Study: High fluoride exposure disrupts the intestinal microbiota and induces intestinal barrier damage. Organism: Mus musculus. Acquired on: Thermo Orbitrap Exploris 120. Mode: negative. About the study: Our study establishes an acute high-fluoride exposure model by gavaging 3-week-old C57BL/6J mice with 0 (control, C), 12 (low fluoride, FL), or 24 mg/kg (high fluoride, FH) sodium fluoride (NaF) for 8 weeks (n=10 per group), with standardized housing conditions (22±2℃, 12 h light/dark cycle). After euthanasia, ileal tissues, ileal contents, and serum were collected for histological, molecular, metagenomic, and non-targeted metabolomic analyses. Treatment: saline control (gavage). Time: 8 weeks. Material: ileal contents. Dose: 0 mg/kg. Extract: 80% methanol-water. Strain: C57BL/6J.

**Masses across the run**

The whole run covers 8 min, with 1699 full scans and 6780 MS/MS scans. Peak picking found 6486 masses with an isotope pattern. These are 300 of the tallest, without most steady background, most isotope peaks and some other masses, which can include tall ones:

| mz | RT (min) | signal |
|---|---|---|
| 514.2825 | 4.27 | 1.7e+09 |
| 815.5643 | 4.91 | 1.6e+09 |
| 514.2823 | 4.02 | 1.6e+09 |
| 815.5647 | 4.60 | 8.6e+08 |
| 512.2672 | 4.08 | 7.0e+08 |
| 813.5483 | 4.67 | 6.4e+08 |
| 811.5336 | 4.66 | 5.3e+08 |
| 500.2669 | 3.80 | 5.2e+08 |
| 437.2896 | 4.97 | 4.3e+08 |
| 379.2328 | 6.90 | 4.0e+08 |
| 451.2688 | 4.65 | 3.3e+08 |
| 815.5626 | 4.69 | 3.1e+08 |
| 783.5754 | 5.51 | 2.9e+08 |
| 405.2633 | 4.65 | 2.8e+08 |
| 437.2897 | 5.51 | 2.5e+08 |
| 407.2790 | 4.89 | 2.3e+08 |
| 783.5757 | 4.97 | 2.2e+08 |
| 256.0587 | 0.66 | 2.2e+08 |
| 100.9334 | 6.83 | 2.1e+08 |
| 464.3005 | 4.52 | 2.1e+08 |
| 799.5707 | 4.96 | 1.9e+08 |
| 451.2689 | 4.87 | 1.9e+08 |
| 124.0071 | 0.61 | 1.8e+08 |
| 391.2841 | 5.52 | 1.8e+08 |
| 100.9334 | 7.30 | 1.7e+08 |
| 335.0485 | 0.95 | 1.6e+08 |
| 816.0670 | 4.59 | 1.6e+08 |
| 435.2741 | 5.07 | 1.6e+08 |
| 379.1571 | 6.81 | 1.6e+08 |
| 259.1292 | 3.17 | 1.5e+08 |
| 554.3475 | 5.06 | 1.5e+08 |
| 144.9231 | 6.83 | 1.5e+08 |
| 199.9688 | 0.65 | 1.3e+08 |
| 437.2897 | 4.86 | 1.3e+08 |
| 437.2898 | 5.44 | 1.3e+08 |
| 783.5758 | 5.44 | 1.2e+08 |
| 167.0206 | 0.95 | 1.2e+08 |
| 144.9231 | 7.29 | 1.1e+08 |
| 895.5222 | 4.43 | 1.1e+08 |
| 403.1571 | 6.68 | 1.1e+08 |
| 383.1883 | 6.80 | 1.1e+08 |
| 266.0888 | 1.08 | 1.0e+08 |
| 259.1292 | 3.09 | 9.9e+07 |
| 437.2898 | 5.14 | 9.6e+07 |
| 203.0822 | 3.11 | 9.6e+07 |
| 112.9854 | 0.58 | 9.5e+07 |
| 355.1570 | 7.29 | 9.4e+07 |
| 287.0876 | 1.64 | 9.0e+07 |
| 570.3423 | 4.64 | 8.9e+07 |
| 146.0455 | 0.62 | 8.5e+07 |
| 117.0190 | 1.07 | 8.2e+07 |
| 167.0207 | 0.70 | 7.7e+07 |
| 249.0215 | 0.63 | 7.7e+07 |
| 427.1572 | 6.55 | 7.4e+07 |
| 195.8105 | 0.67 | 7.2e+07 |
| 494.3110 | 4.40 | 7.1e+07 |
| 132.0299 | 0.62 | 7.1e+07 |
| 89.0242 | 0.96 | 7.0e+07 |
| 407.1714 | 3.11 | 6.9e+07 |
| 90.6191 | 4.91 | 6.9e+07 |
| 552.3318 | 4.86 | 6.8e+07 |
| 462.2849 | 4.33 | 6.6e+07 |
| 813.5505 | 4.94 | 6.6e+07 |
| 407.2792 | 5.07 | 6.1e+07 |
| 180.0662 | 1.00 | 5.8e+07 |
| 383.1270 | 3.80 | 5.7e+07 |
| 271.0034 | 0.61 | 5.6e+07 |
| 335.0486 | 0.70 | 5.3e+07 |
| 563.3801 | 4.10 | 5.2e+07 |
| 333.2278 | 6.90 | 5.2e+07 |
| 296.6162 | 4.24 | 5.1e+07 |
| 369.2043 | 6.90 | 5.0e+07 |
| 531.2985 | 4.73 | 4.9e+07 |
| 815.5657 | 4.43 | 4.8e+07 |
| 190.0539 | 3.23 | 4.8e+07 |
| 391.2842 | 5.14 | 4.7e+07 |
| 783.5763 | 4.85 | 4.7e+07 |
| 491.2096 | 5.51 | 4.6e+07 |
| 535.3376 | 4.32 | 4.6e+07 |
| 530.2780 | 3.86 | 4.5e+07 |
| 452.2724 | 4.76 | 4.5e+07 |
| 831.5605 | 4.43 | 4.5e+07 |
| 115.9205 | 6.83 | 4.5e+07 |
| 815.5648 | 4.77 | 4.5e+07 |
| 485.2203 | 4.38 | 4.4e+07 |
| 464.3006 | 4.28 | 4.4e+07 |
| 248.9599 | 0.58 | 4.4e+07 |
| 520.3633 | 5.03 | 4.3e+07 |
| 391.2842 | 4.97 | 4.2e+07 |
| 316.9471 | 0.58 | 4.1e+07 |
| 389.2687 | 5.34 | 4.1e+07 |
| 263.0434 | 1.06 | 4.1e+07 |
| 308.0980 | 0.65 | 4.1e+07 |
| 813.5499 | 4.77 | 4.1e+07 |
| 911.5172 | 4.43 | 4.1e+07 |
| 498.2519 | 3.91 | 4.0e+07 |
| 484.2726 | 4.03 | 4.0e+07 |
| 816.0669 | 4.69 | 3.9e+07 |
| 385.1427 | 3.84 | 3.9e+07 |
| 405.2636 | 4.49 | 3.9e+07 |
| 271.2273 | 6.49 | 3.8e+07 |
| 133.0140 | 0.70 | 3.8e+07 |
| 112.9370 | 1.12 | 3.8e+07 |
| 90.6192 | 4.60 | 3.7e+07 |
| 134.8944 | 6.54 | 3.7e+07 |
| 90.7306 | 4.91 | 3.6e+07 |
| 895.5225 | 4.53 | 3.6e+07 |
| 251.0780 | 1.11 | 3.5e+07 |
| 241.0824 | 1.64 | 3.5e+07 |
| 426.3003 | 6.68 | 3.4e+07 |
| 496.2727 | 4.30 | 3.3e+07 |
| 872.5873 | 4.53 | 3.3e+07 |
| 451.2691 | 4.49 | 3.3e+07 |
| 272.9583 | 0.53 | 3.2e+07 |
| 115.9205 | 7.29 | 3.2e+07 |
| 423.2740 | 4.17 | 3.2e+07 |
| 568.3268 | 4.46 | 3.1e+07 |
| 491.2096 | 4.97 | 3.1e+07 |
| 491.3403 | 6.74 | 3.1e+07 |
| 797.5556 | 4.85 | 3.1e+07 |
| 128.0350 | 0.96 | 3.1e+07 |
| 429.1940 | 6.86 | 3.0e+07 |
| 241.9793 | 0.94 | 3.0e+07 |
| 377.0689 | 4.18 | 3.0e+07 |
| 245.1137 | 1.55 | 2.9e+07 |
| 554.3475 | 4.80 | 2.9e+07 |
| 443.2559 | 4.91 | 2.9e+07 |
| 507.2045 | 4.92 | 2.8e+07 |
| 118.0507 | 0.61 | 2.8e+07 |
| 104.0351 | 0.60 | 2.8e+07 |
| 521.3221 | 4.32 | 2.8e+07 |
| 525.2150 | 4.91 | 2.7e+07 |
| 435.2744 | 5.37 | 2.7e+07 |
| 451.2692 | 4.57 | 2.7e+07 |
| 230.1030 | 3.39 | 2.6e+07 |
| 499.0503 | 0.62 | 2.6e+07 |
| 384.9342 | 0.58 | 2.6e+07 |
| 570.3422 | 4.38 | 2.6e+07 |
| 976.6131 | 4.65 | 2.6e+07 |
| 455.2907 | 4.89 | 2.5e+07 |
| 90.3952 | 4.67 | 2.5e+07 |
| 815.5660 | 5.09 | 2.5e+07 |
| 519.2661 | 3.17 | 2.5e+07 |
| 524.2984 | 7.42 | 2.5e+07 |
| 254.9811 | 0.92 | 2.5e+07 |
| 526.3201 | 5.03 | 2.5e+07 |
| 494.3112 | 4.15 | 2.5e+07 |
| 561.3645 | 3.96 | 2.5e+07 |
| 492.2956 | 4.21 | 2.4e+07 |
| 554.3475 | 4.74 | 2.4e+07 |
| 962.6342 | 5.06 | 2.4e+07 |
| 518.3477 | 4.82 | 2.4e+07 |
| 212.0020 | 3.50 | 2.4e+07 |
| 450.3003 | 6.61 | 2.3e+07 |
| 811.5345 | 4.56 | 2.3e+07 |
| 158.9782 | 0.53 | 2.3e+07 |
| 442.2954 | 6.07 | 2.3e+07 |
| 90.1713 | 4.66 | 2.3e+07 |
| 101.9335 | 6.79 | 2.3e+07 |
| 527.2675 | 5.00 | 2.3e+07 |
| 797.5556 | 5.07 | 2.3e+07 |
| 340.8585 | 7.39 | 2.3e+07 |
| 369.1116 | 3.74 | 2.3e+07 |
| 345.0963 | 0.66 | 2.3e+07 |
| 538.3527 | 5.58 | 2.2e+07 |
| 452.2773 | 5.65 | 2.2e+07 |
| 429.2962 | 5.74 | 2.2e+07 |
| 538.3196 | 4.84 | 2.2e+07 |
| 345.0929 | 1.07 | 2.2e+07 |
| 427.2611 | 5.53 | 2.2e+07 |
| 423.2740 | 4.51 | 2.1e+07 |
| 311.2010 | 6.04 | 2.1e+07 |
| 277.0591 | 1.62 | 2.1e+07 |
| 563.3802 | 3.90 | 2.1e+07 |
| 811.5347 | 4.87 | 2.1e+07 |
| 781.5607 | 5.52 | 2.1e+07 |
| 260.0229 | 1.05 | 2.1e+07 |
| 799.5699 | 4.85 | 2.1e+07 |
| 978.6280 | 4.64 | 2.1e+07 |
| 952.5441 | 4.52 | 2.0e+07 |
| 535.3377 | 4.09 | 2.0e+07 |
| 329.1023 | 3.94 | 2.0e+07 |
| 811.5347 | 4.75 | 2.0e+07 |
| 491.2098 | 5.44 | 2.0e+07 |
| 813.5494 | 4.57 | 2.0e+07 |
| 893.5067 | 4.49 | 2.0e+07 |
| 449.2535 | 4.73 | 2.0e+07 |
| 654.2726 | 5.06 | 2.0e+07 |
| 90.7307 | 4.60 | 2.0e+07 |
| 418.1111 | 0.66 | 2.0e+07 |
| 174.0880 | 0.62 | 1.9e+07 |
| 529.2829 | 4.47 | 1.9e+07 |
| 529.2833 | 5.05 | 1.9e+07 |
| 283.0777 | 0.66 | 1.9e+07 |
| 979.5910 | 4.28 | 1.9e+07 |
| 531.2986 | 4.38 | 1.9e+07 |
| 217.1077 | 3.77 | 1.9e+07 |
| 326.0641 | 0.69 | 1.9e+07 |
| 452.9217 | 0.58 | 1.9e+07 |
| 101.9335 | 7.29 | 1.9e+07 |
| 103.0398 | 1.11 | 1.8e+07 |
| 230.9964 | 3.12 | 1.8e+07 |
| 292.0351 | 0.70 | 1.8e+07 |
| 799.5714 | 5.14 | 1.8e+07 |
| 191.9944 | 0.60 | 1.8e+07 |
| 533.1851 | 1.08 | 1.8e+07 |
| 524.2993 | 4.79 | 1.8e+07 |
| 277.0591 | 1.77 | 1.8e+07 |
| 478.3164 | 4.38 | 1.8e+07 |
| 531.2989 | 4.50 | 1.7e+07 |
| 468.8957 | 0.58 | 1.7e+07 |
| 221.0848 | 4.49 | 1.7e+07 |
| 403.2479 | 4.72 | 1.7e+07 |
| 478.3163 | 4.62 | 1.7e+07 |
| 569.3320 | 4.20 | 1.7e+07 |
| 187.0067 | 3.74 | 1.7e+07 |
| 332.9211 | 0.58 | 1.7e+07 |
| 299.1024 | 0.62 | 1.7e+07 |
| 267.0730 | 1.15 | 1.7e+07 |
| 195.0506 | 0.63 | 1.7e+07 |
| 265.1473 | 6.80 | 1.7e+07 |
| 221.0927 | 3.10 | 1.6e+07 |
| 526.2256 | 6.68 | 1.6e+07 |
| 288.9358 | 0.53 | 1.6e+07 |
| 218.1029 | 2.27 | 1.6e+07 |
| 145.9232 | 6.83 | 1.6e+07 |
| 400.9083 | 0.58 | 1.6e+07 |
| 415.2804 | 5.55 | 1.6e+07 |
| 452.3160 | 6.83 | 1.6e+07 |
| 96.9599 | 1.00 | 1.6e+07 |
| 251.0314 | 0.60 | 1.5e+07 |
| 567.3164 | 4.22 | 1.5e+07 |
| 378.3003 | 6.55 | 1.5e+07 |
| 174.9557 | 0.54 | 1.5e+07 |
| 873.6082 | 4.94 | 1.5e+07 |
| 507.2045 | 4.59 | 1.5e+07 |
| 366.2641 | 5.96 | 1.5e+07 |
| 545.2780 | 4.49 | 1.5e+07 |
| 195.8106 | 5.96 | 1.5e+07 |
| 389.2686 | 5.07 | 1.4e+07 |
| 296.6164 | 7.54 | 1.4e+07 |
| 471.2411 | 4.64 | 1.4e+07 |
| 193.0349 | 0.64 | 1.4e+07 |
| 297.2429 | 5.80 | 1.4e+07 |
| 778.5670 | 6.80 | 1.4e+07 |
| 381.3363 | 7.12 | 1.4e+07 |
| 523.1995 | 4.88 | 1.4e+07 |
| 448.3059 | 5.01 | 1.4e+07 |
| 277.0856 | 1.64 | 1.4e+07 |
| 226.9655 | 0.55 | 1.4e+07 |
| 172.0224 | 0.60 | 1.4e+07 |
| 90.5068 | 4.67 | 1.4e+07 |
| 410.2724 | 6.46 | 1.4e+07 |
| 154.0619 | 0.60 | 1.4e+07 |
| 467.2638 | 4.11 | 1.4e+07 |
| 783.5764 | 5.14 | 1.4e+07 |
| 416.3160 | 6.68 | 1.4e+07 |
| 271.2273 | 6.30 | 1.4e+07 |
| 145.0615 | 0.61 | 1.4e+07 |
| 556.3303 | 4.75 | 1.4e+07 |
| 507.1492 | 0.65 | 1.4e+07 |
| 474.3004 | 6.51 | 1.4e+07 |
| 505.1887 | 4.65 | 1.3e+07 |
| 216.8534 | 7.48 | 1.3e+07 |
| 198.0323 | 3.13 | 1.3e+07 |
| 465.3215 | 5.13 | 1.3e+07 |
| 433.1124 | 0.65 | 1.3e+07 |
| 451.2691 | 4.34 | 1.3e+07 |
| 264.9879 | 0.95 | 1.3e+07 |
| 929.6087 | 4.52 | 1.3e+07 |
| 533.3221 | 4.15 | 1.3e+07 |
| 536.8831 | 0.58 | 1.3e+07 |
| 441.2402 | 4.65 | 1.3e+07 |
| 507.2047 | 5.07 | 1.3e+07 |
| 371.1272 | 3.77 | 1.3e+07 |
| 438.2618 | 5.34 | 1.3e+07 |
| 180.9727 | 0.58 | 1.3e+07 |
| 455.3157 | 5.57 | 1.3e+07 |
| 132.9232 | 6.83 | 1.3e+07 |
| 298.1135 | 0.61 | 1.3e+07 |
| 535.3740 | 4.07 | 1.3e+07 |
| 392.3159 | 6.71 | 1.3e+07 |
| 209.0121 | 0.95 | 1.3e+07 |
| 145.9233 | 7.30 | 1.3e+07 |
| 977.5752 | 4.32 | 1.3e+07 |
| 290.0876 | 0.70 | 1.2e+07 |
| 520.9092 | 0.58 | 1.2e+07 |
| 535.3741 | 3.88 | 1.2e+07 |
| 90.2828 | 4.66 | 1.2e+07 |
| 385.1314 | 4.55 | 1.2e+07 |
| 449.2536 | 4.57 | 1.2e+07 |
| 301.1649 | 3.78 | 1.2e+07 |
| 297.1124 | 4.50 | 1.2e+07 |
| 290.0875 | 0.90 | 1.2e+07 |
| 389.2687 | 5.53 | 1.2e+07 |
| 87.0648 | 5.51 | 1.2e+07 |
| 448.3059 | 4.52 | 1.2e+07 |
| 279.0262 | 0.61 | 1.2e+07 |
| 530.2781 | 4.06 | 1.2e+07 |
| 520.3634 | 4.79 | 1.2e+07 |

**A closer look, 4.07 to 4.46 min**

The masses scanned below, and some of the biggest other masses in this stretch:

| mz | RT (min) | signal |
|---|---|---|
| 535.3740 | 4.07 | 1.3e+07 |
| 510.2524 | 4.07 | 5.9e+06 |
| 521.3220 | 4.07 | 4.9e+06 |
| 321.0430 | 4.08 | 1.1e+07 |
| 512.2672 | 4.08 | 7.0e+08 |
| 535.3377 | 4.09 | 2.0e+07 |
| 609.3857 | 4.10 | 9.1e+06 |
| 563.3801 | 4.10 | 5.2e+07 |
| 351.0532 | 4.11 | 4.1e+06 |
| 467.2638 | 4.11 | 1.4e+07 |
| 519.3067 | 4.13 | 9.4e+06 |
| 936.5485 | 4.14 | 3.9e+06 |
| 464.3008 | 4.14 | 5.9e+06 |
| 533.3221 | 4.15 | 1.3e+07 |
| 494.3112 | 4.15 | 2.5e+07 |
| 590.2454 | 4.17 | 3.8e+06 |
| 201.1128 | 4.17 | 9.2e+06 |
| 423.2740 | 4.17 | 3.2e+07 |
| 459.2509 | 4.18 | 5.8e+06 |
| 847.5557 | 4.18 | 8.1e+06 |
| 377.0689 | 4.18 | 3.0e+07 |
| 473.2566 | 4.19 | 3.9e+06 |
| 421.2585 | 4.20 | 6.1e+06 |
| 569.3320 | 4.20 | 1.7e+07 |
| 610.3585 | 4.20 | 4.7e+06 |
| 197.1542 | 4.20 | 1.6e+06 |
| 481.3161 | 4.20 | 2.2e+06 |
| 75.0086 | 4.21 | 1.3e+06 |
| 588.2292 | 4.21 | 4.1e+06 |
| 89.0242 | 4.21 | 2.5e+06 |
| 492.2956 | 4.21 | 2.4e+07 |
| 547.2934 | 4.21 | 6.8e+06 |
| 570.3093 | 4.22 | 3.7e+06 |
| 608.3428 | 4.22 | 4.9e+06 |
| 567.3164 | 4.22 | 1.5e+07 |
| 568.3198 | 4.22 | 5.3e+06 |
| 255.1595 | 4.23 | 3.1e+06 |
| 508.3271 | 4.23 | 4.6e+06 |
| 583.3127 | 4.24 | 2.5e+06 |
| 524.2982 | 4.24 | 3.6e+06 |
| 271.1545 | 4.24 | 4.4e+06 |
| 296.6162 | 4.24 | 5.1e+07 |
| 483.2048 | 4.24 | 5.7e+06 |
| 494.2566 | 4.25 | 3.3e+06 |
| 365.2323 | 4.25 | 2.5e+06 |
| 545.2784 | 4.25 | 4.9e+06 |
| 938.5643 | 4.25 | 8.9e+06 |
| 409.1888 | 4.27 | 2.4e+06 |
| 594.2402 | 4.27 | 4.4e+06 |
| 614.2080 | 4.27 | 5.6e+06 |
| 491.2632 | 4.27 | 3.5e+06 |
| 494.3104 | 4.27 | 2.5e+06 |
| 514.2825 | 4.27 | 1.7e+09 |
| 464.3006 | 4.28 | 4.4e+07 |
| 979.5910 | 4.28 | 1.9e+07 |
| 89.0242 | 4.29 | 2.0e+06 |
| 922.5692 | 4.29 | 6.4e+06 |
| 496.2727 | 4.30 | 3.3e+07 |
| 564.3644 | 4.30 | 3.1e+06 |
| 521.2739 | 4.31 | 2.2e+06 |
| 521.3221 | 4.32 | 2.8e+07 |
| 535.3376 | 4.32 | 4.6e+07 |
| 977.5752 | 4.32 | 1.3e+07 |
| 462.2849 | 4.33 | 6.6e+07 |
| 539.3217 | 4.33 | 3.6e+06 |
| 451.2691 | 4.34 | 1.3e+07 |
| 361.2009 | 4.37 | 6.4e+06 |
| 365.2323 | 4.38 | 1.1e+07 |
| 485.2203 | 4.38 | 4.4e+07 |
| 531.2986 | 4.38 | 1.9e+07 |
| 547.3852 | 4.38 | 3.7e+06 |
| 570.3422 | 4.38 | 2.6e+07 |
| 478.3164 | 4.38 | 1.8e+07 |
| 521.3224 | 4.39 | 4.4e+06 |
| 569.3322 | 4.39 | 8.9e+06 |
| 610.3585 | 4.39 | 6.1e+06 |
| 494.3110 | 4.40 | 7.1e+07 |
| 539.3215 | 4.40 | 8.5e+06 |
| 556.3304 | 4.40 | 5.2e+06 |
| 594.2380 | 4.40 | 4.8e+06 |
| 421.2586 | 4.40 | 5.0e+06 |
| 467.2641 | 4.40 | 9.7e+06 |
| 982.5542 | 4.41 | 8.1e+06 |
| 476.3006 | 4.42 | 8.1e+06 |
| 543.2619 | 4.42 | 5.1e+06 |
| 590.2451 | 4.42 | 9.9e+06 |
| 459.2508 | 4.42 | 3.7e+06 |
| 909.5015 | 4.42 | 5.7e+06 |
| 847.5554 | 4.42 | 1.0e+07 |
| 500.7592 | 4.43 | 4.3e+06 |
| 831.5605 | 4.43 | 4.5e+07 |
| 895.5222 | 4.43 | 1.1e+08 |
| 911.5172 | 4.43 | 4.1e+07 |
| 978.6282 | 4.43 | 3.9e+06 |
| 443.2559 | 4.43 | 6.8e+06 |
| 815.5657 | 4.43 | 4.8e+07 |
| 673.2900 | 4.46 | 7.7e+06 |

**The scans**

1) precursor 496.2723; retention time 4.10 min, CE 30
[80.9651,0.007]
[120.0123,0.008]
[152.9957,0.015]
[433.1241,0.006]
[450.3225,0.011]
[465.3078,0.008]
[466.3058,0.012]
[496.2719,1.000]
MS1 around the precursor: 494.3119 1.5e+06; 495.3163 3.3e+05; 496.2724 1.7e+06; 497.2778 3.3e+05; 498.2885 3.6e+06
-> Tentative composition C26H42NO6S-. Another ion of the same compound would help confirm this.

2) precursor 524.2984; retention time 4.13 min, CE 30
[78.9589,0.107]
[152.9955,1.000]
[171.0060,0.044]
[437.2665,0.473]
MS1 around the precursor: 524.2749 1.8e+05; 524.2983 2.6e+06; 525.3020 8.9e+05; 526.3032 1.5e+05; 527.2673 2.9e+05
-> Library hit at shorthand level: LPS 18:0 | C24H48NO9P | [M-H]-. The spectrum gives chain length, not branching or attachment site. (lysophosphatidylserine).
Assigned peaks: m/z 437.2665 C21H42O7P- loss of C3H5NO2 | m/z 171.0060 C3H8O6P- | m/z 152.9955 C3H6O5P- | m/z 78.9589 O3P-

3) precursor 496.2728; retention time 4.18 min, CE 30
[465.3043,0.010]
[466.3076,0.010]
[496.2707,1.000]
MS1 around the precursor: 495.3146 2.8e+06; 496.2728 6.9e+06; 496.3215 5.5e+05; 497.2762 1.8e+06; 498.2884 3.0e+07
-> Tentative composition C26H42NO6S-. Another ion of the same compound would help confirm this.

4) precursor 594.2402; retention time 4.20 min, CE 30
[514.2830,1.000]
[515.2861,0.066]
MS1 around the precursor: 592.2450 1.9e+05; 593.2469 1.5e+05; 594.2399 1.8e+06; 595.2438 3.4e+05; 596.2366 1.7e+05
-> Likely formula C26H45NO10S2 ([M-H]-, ion C26H44NO10S2-). Class: Steroids and steroid derivatives.
Assigned peaks: m/z 514.2830 C26H44NO7S- loss of SO3
Candidates for C26H45NO10S2 [M-H]-, with the chance of each: 12% CC(CCC(=O)NCCS(=O)(=O)O)C1CCC2C3C(OS(=O)(=O)O)CC4CC(O)CCC4(C)C3CC(O)C12C | 10% CC(CCC(=O)NCCS(=O)(=O)O)C1CCC2C3C(OS(=O)(=O)O)C(O)C4CC(O)CCC4(C)C3CCC12C | 10% 3-Sulfocholyltaurine, CC(CCC(=O)NCCS(=O)(=O)O)C1CCC2C3C(O)CC4CC(OS(=O)(=O)O)CCC4(C)C3CC(O)C12C | 68% none of these

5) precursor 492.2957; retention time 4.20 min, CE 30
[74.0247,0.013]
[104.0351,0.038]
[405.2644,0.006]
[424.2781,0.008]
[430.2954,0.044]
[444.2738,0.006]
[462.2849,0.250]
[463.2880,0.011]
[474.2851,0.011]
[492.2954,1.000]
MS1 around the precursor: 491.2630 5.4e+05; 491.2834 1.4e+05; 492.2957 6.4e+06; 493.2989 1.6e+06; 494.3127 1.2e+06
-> Likely formula C27H43NO7 ([M-H]-, ion C27H42NO7-). Class: Steroids and steroid derivatives.
Assigned peaks: m/z 492.2954 C27H42NO7- precursor | m/z 474.2851 C27H40NO6- loss of H2O | m/z 462.2849 C26H40NO6- loss of CH2O | m/z 430.2954 C26H40NO4- loss of CH2O3 | m/z 104.0351 C3H6NO3- | m/z 74.0247 C2H4NO2-

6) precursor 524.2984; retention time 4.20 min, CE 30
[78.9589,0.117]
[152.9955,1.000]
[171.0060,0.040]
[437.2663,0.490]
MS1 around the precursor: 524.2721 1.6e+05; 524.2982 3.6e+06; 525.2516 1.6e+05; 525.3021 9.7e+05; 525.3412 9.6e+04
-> LPS 18:0, C24H48NO9P, [M-H]- (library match). Branching and the place of the chain on the backbone are not determined. Compound class: lysophosphatidylserine.
Assigned peaks: m/z 437.2663 C21H42O7P- loss of C3H5NO2 | m/z 171.0060 C3H8O6P- | m/z 152.9955 C3H6O5P- | m/z 78.9589 O3P-

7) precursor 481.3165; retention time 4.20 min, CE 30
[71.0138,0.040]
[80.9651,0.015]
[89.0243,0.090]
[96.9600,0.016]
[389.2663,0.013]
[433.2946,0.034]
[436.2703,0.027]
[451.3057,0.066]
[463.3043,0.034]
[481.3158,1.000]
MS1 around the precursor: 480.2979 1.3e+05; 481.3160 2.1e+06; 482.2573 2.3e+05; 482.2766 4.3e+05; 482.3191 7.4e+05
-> Composition C27H45O7-; not identified further. Class: Steroids and steroid derivatives.
Assigned peaks: m/z 481.3158 C27H45O7- precursor | m/z 463.3043 C27H43O6- loss of H2O | m/z 451.3057 C26H43O6- loss of CH2O | m/z 433.2946 C26H41O5- loss of CH4O2 | m/z 89.0243 C3H5O3- | m/z 71.0138 C3H3O2-

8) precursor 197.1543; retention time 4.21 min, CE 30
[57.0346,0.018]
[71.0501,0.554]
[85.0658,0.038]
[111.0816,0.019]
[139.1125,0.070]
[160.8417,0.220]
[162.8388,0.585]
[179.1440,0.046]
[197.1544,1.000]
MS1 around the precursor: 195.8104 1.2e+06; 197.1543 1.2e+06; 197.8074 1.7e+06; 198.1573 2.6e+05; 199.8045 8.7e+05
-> Likely formula C12H22O2 ([M-H]-, ion C12H21O2-). The spectrum may be mixed.

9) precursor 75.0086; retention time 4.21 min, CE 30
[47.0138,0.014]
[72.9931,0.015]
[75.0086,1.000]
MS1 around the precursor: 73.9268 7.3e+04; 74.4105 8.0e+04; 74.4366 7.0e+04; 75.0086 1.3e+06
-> Tentative composition C2H3O3-. Possibly formed in the source.

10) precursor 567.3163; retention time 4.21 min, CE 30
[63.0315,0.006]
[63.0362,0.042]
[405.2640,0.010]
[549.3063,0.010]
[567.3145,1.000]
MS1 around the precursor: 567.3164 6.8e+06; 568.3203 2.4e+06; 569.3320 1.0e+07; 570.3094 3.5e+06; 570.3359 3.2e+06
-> Tentative composition C30H47O10-. This scan alone may not settle the call.

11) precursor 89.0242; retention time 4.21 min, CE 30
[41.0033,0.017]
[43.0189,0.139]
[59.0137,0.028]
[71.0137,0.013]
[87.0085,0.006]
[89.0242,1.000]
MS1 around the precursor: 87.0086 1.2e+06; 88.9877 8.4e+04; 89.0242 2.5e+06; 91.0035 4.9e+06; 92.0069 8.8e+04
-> Composition C3H5O3-; not identified further.
Assigned peaks: m/z 89.0242 C3H5O3- precursor | m/z 71.0137 C3H3O2- loss of H2O | m/z 59.0137 C2H3O2- loss of CH2O | m/z 43.0189 C2H3O- loss of CH2O2 | m/z 41.0033 C2HO- loss of CH4O2

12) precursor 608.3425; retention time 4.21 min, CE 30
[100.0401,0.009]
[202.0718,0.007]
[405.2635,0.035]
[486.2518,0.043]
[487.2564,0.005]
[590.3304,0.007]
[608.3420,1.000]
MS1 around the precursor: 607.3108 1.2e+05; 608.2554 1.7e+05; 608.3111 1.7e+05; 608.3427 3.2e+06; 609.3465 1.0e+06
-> Losses from the precursor: C8H13NO5 to 405.2635.

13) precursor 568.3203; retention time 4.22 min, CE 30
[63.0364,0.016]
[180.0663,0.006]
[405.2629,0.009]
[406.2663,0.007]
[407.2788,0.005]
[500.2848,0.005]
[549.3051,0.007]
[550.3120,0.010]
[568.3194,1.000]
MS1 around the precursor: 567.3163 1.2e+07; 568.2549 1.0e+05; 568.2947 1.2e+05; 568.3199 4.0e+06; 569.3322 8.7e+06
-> Tentative composition C30H47O10-. The selected precursor is its M+1 isotope peak.

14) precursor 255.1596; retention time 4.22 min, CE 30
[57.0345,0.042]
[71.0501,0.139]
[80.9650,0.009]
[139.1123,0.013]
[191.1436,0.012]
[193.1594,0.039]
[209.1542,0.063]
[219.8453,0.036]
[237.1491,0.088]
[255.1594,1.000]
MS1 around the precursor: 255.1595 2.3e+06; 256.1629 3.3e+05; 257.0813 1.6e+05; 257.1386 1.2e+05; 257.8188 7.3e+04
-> Composition C14H23O4-; not identified further.
Assigned peaks: m/z 255.1594 C14H23O4- precursor | m/z 237.1491 C14H21O3- loss of H2O | m/z 209.1542 C13H21O2- loss of CH2O2 | m/z 193.1594 C13H21O- loss of CH2O3 | m/z 191.1436 C13H19O- loss of CH2O2 + H2O | m/z 139.1123 C9H15O- loss of C5H8O3 | m/z 71.0501 C4H7O- loss of C10H16O3 | m/z 57.0345 C3H5O- loss of C11H18O3

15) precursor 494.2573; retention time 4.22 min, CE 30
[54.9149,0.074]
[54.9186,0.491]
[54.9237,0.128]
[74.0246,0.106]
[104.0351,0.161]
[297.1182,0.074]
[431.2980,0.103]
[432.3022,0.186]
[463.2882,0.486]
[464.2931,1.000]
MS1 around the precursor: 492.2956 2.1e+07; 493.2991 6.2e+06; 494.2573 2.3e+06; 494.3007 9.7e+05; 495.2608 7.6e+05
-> No annotation.

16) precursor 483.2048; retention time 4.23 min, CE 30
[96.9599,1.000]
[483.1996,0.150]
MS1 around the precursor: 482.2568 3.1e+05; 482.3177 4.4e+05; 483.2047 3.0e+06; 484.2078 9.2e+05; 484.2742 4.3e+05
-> Tentative composition C24H35O8S-.
Assigned peaks: m/z 483.1996 C24H35O8S- precursor | m/z 96.9599 HO4S-

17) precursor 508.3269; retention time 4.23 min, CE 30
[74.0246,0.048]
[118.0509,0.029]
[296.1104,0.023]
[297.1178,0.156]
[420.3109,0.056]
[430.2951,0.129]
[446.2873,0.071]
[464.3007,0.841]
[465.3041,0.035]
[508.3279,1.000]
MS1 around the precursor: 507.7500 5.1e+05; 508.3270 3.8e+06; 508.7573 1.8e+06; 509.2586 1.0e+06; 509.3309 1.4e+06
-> [M-H]- of C28H47NO7; probably Thr-CA, CC(O)C(NC(=O)CCC(C)C1CCC2C3C(O)CC4CC(O)CCC4(C)C3CC(O)C12C)C(=O)O or a near isomer. Class: Steroids and steroid derivatives.
Assigned peaks: m/z 508.3279 C28H46NO7- precursor | m/z 464.3007 C26H42NO6- loss of C2H4O | m/z 430.2951 C26H40NO4- loss of C2H6O3 | m/z 420.3109 C25H42NO4- loss of C3H4O3 | m/z 74.0246 C2H4NO2-

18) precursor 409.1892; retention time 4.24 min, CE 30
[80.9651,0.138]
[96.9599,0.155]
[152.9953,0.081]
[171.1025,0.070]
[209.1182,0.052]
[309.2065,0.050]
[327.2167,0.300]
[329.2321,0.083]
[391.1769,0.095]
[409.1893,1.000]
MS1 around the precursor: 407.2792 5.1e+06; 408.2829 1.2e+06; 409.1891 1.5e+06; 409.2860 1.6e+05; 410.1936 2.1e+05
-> Likely formula C18H34O8S ([M-H]-, ion C18H33O8S-). Class: Fatty Acyls.
Assigned peaks: m/z 409.1893 C18H33O8S- precursor | m/z 329.2321 C18H33O5- loss of SO3 | m/z 327.2167 C18H31O5- loss of H2O3S | m/z 309.2065 C18H29O4- | m/z 209.1182 C12H17O3- | m/z 171.1025 C9H15O3- | m/z 96.9599 HO4S- | m/z 80.9651 HO3S-

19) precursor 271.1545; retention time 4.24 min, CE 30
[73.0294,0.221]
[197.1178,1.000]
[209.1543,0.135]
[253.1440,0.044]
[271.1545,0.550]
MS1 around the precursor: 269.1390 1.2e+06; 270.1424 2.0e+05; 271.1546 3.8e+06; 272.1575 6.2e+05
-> Composition C14H23O5-; not identified further.
Assigned peaks: m/z 271.1545 C14H23O5- precursor | m/z 253.1440 C14H21O4- loss of H2O | m/z 209.1543 C13H21O2- loss of CH2O3 | m/z 197.1178 C11H17O3- loss of C3H6O2 | m/z 73.0294 C3H5O2- loss of C11H18O3

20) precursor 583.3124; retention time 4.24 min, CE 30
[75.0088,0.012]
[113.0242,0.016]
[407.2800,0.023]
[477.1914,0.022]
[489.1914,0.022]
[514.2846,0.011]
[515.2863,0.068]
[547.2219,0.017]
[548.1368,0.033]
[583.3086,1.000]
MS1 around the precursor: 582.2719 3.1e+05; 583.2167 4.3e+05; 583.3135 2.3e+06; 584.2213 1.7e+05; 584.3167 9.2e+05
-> Composition C30H47O11-; not identified further. This scan alone may not settle the call.

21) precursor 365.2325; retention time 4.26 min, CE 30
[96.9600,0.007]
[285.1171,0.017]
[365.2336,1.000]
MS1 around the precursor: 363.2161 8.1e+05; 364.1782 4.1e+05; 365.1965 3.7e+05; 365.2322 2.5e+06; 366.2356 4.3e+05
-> Composition C21H33O5-; not identified further. This scan alone may not settle the call.

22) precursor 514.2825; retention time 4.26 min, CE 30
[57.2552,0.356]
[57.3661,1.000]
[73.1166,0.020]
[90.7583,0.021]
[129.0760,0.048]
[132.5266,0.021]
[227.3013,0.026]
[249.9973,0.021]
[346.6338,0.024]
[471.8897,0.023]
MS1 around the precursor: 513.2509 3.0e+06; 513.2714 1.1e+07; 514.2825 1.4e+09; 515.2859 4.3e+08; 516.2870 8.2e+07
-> Tentative composition C26H44NO7S-. This scan alone may not settle the call. Some main peaks are unassigned, so the spectrum may be mixed.

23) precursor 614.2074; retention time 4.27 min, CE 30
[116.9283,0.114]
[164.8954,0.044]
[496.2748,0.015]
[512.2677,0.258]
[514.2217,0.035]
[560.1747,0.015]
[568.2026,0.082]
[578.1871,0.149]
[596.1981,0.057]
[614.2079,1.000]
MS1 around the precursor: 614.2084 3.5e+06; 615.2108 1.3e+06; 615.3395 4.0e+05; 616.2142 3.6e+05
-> Losses from the precursor: H2O to 596.1981, 2 H2O to 578.1871, CH2O2 to 568.2026.

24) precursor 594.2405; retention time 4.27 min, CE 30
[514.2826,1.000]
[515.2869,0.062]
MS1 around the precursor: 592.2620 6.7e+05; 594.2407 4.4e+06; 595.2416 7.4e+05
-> Likely formula C26H45NO10S2 ([M-H]-, ion C26H44NO10S2-). Class: Steroids and steroid derivatives.
Assigned peaks: m/z 514.2826 C26H44NO7S- loss of SO3
Candidates for C26H45NO10S2 [M-H]-, with the chance of each: 12% CC(CCC(=O)NCCS(=O)(=O)O)C1CCC2C3C(OS(=O)(=O)O)CC4CC(O)CCC4(C)C3CC(O)C12C | 10% CC(CCC(=O)NCCS(=O)(=O)O)C1CCC2C3C(OS(=O)(=O)O)C(O)C4CC(O)CCC4(C)C3CCC12C | 10% 3-Sulfocholyltaurine, CC(CCC(=O)NCCS(=O)(=O)O)C1CCC2C3C(O)CC4CC(OS(=O)(=O)O)CCC4(C)C3CC(O)C12C | 68% none of these

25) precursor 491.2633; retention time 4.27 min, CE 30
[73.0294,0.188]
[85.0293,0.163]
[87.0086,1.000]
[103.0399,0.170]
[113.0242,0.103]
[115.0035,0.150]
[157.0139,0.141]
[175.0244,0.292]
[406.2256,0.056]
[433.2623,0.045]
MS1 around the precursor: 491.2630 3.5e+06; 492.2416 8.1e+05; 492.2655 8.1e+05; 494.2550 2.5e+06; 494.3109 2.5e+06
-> Formula candidates: C27H39O8-, score 0.58. The first would be C27H40O8 as [M-H]-. Assuming C27H39O8-: fragments: 175.0244 C6H7O6-, 157.0139 C6H5O5-, 115.0035 C4H3O4-, 113.0242 C5H5O3-, 103.0399 C4H7O3-, 87.0086 C3H3O3-, 85.0293 C4H5O2-, 73.0294 C3H5O2-.

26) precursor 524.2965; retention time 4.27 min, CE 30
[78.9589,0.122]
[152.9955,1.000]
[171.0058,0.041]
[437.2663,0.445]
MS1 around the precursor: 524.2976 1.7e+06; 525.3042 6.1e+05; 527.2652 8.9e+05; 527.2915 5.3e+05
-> C24H48NO9P, seen as [M-H]-: LPS 18:0. The spectrum gives chain length, not branching or attachment site. Belongs to lysophosphatidylserine.
Assigned peaks: m/z 437.2663 C21H42O7P- loss of C3H5NO2 | m/z 171.0058 C3H8O6P- | m/z 152.9955 C3H6O5P- | m/z 78.9589 O3P-

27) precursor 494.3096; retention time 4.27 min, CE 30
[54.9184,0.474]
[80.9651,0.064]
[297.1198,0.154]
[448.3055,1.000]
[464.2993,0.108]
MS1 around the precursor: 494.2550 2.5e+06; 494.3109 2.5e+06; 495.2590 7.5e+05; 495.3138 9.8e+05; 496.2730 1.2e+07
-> Tentative composition C27H44NO7-. This scan alone may not settle the call. The spectrum may be mixed.
Assigned peaks: m/z 448.3055 C26H42NO5- loss of CH2O2

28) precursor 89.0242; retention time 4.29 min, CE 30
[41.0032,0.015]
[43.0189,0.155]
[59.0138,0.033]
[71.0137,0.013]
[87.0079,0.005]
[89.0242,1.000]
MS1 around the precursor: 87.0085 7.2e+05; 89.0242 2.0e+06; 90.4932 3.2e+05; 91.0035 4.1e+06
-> Composition C3H5O3-; not identified further.
Assigned peaks: m/z 89.0242 C3H5O3- precursor | m/z 71.0137 C3H3O2- loss of H2O | m/z 59.0138 C2H3O2- loss of CH2O | m/z 43.0189 C2H3O- loss of CH2O2 | m/z 41.0032 C2HO- loss of CH4O2

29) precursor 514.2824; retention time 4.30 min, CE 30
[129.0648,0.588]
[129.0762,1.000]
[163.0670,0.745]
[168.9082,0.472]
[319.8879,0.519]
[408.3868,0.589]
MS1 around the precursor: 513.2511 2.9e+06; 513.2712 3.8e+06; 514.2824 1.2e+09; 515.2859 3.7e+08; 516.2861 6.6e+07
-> Tentative composition C26H44NO7S-. This scan alone may not settle the call.

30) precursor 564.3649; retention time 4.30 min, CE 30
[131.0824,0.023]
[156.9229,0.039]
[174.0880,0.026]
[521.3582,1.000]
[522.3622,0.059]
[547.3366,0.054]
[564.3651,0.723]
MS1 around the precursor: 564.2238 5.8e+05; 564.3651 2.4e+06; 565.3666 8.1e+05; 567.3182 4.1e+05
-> Likely formula C30H51N3O7 ([M-H]-, ion C30H50N3O7-). Class: Steroids and steroid derivatives.
Assigned peaks: m/z 564.3651 C30H50N3O7- precursor | m/z 547.3366 C30H47N2O7- loss of NH3 | m/z 521.3582 C29H49N2O6- loss of HNCO

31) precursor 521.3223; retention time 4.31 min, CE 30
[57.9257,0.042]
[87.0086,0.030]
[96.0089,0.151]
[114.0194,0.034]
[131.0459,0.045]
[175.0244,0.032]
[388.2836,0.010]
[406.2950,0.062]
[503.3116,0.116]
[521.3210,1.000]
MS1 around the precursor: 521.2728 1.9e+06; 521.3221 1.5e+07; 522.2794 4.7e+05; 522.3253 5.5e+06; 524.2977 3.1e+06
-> [M-H]- of C28H46N2O7; probably Asn-CA, CC(CCC(=O)NC(CC(N)=O)C(=O)O)C1CCC2C3C(O)CC4CC(O)CCC4(C)C3CC(O)C12C or a near isomer. Class: Steroids and steroid derivatives.
Assigned peaks: m/z 521.3210 C28H45N2O7- precursor | m/z 503.3116 C28H43N2O6- loss of H2O | m/z 406.2950 C24H40NO4- loss of C4H5NO3 | m/z 175.0244 C6H7O6- | m/z 131.0459 C4H7N2O3- | m/z 114.0194 C4H4NO3- | m/z 96.0089 C4H2NO2- | m/z 87.0086 C3H3O3-

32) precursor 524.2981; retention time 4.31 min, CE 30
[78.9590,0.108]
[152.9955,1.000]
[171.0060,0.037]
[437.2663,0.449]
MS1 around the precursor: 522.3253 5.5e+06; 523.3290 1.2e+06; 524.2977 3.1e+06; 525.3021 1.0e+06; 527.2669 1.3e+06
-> Lipid LPS 18:0 (C24H48NO9P, [M-H]-), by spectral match. (lysophosphatidylserine).
Assigned peaks: m/z 437.2663 C21H42O7P- loss of C3H5NO2 | m/z 171.0060 C3H8O6P- | m/z 152.9955 C3H6O5P- | m/z 78.9590 O3P-

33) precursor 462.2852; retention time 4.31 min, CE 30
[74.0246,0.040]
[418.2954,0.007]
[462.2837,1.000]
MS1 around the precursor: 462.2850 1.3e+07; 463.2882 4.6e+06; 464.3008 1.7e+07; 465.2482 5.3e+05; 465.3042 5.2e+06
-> Likely formula C26H41NO6 ([M-H]-, ion C26H40NO6-). Class: Steroids and steroid derivatives.
Assigned peaks: m/z 462.2837 C26H40NO6- precursor | m/z 418.2954 C25H40NO4- loss of CO2 | m/z 74.0246 C2H4NO2-

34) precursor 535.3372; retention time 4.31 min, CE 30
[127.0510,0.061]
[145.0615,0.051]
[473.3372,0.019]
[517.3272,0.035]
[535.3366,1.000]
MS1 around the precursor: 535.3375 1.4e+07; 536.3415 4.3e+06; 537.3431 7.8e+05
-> Gln-CA, CC(CCC(=O)NC(CCC(N)=O)C(=O)O)C1CCC2C3C(O)CC4CC(O)CCC4(C)C3CC(O)C12C or a close isomer (C29H48N2O7, [M-H]-). Class: Steroids and steroid derivatives.
Assigned peaks: m/z 535.3366 C29H47N2O7- precursor | m/z 517.3272 C29H45N2O6- loss of H2O | m/z 473.3372 C28H45N2O4- loss of CH2O3 | m/z 145.0615 C5H9N2O3- | m/z 127.0510 C5H7N2O2-

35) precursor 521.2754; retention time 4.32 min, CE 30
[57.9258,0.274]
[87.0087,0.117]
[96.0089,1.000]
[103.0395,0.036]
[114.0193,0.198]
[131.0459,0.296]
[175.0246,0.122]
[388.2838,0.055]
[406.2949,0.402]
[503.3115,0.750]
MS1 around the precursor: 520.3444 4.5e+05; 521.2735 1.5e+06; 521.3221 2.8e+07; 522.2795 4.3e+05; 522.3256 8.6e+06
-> Unassigned. The spectrum may be mixed.

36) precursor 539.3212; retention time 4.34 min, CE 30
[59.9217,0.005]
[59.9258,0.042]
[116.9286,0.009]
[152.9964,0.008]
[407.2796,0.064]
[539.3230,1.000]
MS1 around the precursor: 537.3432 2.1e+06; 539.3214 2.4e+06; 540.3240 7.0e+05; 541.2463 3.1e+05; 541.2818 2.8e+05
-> Composition C29H47O9-; not identified further.
Assigned peaks: m/z 539.3230 C29H47O9- precursor | m/z 407.2796 C24H39O5- loss of C5H8O4

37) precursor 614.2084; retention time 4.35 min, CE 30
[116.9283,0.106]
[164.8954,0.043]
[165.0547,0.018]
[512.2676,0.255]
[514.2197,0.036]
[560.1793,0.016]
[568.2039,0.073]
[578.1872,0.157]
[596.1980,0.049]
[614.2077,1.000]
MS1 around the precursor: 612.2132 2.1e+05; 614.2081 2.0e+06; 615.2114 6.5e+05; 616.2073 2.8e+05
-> Losses from the precursor: H2O to 596.1980, 2 H2O to 578.1872, CH2O2 to 568.2039.

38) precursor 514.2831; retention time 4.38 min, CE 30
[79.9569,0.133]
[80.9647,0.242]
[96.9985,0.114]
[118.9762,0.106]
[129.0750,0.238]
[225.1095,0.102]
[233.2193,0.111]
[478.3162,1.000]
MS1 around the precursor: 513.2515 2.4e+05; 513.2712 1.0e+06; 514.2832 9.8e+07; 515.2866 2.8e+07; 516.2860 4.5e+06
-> Tentative composition C26H44NO7S-. This scan alone may not settle the call. Some main peaks are unassigned, so the spectrum may be mixed.

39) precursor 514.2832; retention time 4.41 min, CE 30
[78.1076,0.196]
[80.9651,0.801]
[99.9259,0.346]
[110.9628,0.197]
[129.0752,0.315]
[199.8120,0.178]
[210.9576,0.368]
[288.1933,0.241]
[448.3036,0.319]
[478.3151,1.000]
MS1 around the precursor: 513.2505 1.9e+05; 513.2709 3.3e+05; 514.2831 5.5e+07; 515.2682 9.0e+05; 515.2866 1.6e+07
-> Tentative composition C26H44NO7S-. This scan alone may not settle the call. Some main peaks are unassigned, so the spectrum may be mixed.

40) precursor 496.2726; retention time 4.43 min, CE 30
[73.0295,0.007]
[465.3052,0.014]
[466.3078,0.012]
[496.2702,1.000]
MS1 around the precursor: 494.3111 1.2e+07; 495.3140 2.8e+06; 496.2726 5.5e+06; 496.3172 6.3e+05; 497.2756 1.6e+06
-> Tentative composition C26H42NO6S-. Another ion of the same compound would help confirm this.

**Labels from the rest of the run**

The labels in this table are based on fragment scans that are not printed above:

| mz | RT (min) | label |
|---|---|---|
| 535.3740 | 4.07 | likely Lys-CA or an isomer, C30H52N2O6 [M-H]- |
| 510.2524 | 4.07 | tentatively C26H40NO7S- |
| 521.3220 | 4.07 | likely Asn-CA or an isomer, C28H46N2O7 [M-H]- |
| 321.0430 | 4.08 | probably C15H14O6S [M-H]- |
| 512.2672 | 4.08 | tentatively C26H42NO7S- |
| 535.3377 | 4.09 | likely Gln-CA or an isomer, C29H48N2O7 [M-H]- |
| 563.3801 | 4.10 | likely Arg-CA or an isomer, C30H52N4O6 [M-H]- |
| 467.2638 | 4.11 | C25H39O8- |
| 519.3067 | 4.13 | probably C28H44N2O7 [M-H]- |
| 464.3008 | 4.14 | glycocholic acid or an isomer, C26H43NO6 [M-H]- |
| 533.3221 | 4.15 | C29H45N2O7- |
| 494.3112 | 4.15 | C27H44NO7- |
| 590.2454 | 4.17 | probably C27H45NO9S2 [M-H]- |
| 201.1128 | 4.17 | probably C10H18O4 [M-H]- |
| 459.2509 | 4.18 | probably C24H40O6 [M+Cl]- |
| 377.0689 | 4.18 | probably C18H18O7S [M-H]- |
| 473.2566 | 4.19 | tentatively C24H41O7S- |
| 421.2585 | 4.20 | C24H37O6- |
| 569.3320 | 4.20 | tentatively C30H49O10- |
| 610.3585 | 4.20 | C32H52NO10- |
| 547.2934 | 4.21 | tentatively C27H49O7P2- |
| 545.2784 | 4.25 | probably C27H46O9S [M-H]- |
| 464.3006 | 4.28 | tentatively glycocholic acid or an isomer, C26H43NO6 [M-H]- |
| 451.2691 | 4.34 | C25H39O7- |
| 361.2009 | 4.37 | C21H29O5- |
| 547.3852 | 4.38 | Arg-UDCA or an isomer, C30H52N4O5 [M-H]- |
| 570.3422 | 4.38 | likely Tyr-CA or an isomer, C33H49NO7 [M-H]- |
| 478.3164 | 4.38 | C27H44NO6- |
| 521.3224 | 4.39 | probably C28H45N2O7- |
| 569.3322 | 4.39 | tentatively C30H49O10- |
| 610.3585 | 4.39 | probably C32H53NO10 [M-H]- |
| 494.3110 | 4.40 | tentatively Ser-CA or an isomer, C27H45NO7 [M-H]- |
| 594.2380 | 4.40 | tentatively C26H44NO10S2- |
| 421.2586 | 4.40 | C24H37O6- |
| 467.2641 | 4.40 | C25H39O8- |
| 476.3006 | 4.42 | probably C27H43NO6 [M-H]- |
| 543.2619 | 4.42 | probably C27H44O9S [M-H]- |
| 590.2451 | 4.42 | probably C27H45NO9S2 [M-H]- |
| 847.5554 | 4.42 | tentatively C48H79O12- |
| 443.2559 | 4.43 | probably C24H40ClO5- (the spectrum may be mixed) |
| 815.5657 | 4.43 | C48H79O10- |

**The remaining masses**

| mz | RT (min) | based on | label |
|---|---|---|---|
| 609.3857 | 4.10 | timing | probably [M+HCOO]- of the molecule that gives 563.3801 (likely Arg-CA or an isomer) |
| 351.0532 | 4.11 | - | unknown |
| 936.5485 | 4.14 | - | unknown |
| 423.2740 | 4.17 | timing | probably [M-H]- of the molecule that gives 459.2509 (C24H40O6) |
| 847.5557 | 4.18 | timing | probably [2M-H]- of the molecule that gives 459.2509 (C24H40O6) |
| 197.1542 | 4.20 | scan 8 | probably C12H22O2 [M-H]- (the spectrum may be mixed) |
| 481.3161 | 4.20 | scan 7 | C27H45O7- |
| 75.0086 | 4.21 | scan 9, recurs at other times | tentatively C2H3O3- (perhaps background, or a peak's tail) |
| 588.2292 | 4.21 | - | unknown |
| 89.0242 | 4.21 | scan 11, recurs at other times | C3H5O3- (perhaps background, or a peak's tail) |
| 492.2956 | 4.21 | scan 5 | probably C27H43NO7 [M-H]- |
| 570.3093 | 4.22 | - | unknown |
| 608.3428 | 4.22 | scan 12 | unknown |
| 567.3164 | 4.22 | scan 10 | tentatively C30H47O10- |
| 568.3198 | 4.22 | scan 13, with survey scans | probably an isotope peak of 567.3164 |
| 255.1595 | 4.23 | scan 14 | C14H23O4- |
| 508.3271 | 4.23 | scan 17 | likely Thr-CA or an isomer, C28H47NO7 [M-H]- |
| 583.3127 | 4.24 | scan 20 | probably C30H47O11- |
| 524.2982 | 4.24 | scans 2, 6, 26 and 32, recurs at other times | putatively LPS 18:0, C24H48NO9P [M-H]- (perhaps background, or a peak's tail) |
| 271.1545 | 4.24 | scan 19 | C14H23O5- |
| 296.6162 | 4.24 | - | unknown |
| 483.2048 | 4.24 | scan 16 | tentatively C24H35O8S- |
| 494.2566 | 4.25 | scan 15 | unknown |
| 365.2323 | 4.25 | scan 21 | probably C21H33O5- |
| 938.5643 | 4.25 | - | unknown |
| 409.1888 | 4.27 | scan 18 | probably C18H34O8S [M-H]- |
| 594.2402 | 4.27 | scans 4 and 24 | probably C26H45NO10S2 [M-H]- |
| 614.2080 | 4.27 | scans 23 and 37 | unknown |
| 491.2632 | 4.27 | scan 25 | unknown |
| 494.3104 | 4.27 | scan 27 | tentatively C27H44NO7- (the spectrum may be mixed) |
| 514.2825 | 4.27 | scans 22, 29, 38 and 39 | tentatively C26H44NO7S- (the spectrum may be mixed) |
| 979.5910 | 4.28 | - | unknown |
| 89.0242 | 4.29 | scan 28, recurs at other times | C3H5O3- (perhaps background, or a peak's tail) |
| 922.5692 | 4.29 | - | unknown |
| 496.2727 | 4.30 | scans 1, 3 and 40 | tentatively C26H42NO6S- |
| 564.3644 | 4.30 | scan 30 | probably C30H51N3O7 [M-H]- |
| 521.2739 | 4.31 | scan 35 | unknown |
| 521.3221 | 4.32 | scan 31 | likely Asn-CA or an isomer, C28H46N2O7 [M-H]- |
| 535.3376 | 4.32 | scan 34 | Gln-CA or an isomer, C29H48N2O7 [M-H]- |
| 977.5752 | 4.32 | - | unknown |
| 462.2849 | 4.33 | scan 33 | probably C26H41NO6 [M-H]- |
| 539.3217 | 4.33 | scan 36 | C29H47O9- |
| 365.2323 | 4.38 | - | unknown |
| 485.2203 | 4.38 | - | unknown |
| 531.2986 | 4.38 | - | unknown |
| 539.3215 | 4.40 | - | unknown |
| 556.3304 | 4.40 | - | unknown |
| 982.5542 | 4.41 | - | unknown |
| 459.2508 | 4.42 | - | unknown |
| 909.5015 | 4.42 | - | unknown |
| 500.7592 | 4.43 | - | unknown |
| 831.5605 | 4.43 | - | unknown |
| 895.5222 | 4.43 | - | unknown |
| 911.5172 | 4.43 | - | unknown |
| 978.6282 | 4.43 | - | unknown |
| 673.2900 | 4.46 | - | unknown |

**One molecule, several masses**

- At 4.10 min, 2 masses probably come from one molecule, likely Arg-CA or an isomer (C30H52N4O6): 563.3801 [M-H]- and 609.3857 [M+HCOO]-.
- At 4.18 min, 3 masses probably come from one molecule, C24H40O6: 459.2509 [M+Cl]-, 423.2740 [M-H]- and 847.5557 [2M-H]-.